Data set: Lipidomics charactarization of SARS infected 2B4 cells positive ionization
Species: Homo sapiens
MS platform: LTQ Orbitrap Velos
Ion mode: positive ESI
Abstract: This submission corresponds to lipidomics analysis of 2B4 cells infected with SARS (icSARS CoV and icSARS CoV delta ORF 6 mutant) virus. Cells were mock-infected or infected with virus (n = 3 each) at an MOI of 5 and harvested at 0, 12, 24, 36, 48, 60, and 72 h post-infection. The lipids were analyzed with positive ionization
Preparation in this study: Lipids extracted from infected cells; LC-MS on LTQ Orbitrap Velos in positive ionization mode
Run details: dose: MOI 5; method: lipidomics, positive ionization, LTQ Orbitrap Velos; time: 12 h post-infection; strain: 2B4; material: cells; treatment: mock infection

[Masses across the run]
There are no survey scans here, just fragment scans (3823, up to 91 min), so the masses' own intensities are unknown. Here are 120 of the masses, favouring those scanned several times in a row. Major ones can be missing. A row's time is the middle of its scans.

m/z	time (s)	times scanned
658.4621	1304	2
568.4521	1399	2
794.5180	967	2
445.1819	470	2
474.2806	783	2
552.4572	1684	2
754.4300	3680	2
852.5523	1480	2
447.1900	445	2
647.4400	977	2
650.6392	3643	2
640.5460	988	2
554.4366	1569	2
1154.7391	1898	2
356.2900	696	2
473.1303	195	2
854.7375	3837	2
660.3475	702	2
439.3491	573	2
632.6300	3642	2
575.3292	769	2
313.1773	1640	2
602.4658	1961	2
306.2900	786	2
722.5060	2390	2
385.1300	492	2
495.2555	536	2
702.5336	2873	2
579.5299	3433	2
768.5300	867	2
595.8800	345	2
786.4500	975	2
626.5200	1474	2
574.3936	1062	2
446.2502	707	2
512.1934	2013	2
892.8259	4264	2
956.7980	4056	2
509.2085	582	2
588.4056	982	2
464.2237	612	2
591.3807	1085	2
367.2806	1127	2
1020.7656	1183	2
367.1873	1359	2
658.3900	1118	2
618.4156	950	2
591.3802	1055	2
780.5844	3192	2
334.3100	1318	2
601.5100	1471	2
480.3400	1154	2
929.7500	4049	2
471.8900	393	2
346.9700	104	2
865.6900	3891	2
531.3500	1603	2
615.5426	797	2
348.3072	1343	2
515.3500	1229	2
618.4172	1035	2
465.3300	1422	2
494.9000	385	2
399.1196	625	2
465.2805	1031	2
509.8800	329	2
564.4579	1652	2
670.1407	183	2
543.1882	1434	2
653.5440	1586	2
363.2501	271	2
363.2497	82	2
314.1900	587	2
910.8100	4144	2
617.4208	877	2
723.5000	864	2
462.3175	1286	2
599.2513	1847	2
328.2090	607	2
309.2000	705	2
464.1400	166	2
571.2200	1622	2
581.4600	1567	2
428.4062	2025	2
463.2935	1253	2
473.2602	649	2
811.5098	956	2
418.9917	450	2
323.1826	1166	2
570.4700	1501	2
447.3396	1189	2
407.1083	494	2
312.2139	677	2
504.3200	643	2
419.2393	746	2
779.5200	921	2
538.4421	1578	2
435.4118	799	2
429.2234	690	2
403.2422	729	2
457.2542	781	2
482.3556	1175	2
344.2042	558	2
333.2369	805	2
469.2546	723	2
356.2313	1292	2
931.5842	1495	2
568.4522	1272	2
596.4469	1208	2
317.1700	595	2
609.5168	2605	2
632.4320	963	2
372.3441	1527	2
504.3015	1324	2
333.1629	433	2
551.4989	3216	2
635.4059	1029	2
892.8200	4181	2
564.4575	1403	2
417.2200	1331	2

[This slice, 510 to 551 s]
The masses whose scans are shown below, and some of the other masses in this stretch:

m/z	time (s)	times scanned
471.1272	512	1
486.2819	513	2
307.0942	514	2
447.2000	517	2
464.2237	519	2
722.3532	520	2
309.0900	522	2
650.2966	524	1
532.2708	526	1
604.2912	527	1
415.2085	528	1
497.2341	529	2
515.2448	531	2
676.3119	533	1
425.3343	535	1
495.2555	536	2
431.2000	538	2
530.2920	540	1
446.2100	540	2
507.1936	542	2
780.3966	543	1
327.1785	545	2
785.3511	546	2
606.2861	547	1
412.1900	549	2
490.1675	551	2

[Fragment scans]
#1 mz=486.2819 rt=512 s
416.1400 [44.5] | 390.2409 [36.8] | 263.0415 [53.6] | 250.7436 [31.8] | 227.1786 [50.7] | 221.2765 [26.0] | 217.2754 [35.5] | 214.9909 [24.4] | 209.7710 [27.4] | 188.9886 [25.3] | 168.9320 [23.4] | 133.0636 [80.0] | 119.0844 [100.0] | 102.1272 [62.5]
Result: Ranked ion formulas (unconfirmed): C28H40NO6+ 0.44. Low-mass fragments fit 119.0844 C9H11+, 102.1272 C6H16N+.

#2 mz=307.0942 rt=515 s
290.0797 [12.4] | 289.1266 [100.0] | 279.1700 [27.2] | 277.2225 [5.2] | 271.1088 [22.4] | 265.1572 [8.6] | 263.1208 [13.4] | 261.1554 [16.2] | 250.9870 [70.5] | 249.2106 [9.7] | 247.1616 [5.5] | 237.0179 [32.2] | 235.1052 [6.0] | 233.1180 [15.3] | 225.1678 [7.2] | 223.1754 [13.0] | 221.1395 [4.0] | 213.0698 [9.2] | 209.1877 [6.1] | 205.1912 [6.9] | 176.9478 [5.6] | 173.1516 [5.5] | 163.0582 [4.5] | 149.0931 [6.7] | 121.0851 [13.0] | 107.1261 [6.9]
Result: Ion formula C19H15O4+; adduct and structure open. This scan alone may not settle the call. Some main peaks are unassigned, so the spectrum may be mixed.

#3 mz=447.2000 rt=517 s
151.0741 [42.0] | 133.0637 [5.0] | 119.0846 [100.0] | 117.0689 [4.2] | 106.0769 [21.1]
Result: Ion C24H31O8+, likely [M+H]+ of C24H30O8; structure open. Estimated probability 0.72.
Structure candidates for C24H30O8 [M+H]+, most likely first: COc1ccc(C2OC3COC(c4ccc(C)c(C)c4)OC3C(C(O)CO)O2)cc1OC, p=0.13 | COc1ccc(C2OCC3OC(c4ccc(C)c(C)c4)OC(C(O)CO)C3O2)cc1OC, p=0.09 | something else, p=0.78
Peak formulas, by exact mass: 106.0769 C8H10+• | 117.0689 C9H9+ | 119.0846 C9H11+ | 133.0637 C9H9O+ | 151.0741 C9H11O2+

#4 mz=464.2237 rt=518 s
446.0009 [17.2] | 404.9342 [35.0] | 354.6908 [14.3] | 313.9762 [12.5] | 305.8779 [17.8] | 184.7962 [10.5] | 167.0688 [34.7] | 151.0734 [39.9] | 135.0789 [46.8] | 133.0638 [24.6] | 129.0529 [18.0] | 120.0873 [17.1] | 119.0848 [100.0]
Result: Ion formula probably C24H34NO8+. This scan alone may not settle the call. Estimated probability 0.80.
Peak formulas, by exact mass: 119.0848 C9H11+ | 129.0529 C6H9O3+ | 133.0638 C9H9O+ | 135.0789 C9H11O+ | 151.0734 C9H11O2+ | 167.0688 C9H11O3+

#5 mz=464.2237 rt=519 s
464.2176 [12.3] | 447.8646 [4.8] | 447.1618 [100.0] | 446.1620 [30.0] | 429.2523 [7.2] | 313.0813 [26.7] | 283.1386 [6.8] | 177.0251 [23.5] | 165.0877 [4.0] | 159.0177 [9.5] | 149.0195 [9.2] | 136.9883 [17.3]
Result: Ion formula probably C24H34NO8+. This scan alone may not settle the call. Some main peaks are unassigned, so the spectrum may be mixed.

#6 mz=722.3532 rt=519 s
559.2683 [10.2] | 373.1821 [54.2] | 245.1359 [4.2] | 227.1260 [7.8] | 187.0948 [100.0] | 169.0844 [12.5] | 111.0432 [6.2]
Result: Ion C33H56NO16+, likely [M+NH4]+ of C33H52O16; structure open. Estimated probability 0.83. Likely class: Carboxylic acids and derivatives.
Peak formulas, by exact mass: 111.0432 C6H7O2+ | 169.0844 C9H13O3+ | 187.0948 C9H15O4+ | 227.1260 C12H19O4+ | 245.1359 C12H21O5+ | 373.1821 C18H29O8+ | 559.2683 C27H43O12+

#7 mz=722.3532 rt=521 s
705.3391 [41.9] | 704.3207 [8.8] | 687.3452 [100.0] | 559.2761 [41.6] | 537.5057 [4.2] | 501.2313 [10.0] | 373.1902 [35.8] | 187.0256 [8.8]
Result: Ion formula probably C33H56NO16+. This scan alone may not settle the call.

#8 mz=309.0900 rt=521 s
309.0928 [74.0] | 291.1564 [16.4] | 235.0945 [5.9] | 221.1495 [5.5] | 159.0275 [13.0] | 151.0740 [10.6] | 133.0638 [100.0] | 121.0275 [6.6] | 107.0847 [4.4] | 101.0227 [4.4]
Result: Ranked ion formulas (unconfirmed): C10H17N2O9+ 0.31.

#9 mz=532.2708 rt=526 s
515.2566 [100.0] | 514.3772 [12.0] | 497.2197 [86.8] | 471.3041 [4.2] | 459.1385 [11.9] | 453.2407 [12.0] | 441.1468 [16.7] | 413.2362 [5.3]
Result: Ion formula probably C25H42NO11+. This ion alone may not settle the call. Some main peaks are unassigned, so the spectrum may be mixed.

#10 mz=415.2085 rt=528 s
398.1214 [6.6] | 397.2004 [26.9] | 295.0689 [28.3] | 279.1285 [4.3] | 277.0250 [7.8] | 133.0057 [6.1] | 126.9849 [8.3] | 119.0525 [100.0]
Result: Ranked ion formulas (unconfirmed): C23H26F3N4+ 0.81. If right, neutral C23H25F3N4, [M+H]+.

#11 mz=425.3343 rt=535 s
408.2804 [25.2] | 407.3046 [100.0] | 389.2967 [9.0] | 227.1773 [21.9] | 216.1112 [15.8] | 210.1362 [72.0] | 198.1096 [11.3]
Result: Ion formula probably C24H45N2O4+. This scan alone may not settle the call.

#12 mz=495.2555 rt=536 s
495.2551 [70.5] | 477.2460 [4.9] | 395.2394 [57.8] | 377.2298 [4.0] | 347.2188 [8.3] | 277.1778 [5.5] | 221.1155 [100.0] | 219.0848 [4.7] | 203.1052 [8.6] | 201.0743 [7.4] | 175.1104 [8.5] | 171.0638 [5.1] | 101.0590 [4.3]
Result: Ranked ion formulas (unconfirmed): C26H39O9+ 0.89; C27H35N4O5+ 0.10. Under C26H39O9+: fragments: 477.2460 C26H37O8+, 395.2394 C22H35O6+, 377.2298 C22H33O5+, 347.2188 C21H31O4+, 277.1778 C17H25O3+, 221.1155 C13H17O3+, 219.0848 C9H15O6+, 203.1052 C13H15O2+, 201.0743 C9H13O5+, 175.1104 C12H15O+, 171.0638 C8H11O4+, 101.0590 C5H9O2+.

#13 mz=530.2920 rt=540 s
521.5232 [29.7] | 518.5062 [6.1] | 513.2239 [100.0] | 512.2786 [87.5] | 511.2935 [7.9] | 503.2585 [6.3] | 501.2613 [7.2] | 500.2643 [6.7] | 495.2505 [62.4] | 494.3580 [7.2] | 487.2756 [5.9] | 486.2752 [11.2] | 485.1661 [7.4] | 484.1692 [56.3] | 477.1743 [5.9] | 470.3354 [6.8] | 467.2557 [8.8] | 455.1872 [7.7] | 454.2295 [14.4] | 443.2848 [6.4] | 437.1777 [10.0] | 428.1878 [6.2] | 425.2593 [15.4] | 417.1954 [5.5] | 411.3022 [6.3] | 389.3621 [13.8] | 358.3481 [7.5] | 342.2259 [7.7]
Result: Ion formula probably C26H44NO10+.

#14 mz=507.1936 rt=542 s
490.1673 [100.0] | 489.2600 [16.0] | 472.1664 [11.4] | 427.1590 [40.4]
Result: Precursor loses NH3 to 490.1673.

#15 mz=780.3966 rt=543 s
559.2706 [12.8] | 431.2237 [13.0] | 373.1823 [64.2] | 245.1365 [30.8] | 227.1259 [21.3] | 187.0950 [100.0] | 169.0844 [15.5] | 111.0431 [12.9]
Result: Ion C36H62NO17+, likely [M+NH4]+ of C36H58O17; structure open. Estimated probability 0.75.
Peak formulas, by exact mass: 111.0431 C6H7O2+ | 169.0844 C9H13O3+ | 187.0950 C9H15O4+ | 227.1259 C12H19O4+ | 245.1365 C12H21O5+ | 373.1823 C18H29O8+ | 431.2237 C21H35O9+ | 559.2706 C27H43O12+

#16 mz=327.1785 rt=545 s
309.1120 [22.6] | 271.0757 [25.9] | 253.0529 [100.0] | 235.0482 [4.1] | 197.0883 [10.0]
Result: Ion formula probably C17H27O6+. This scan alone may not settle the call. Some main peaks are unassigned, so the spectrum may be mixed.

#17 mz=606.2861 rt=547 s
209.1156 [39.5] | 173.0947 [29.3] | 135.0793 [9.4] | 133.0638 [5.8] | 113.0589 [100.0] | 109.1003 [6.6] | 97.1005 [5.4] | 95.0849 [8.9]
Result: Ion C31H44NO11+, likely [M+NH4]+ of C31H40O11; structure open. Estimated probability 0.80.
Peak formulas, by exact mass: 95.0849 C7H11+ | 97.1005 C7H13+ | 109.1003 C8H13+ | 113.0589 C6H9O2+ | 133.0638 C9H9O+ | 135.0793 C9H11O+ | 173.0947 C12H13O+ | 209.1156 C12H17O3+

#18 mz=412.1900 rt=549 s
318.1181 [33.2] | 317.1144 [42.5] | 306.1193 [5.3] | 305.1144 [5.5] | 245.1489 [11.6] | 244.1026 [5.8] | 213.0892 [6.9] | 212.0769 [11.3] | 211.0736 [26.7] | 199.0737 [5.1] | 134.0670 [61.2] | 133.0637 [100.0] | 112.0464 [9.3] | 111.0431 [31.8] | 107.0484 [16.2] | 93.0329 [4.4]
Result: Low-mass fragments fit 111.0431 C6H7O2+, 107.0484 C7H7O+.

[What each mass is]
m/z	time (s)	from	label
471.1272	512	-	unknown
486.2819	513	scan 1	unknown
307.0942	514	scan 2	probably C19H15O4+ (the spectrum may be mixed)
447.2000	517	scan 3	probably C24H30O8 [M+H]+
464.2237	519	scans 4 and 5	tentatively C24H34NO8+
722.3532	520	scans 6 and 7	probably C33H52O16 [M+NH4]+
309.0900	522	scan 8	unknown
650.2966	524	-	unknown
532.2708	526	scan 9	tentatively C25H42NO11+ (the spectrum may be mixed)
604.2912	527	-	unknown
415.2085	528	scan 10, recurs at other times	unknown (perhaps background, or a peak's tail)
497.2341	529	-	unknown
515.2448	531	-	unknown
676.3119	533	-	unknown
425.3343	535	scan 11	tentatively C24H45N2O4+
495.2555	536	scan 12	unknown
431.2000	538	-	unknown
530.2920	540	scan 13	tentatively C26H44NO10+
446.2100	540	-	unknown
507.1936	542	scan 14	unknown
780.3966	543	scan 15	probably C36H58O17 [M+NH4]+
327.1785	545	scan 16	tentatively C17H27O6+ (the spectrum may be mixed)
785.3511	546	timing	probably [M+Na]+ of the molecule that gives 780.3966 (C36H58O17)
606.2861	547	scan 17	probably C31H40O11 [M+NH4]+
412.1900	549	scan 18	unknown
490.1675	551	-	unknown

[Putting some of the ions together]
- At 543 s, 2 masses probably come from one molecule, C36H58O17: 780.3966 [M+NH4]+ and 785.3511 [M+Na]+.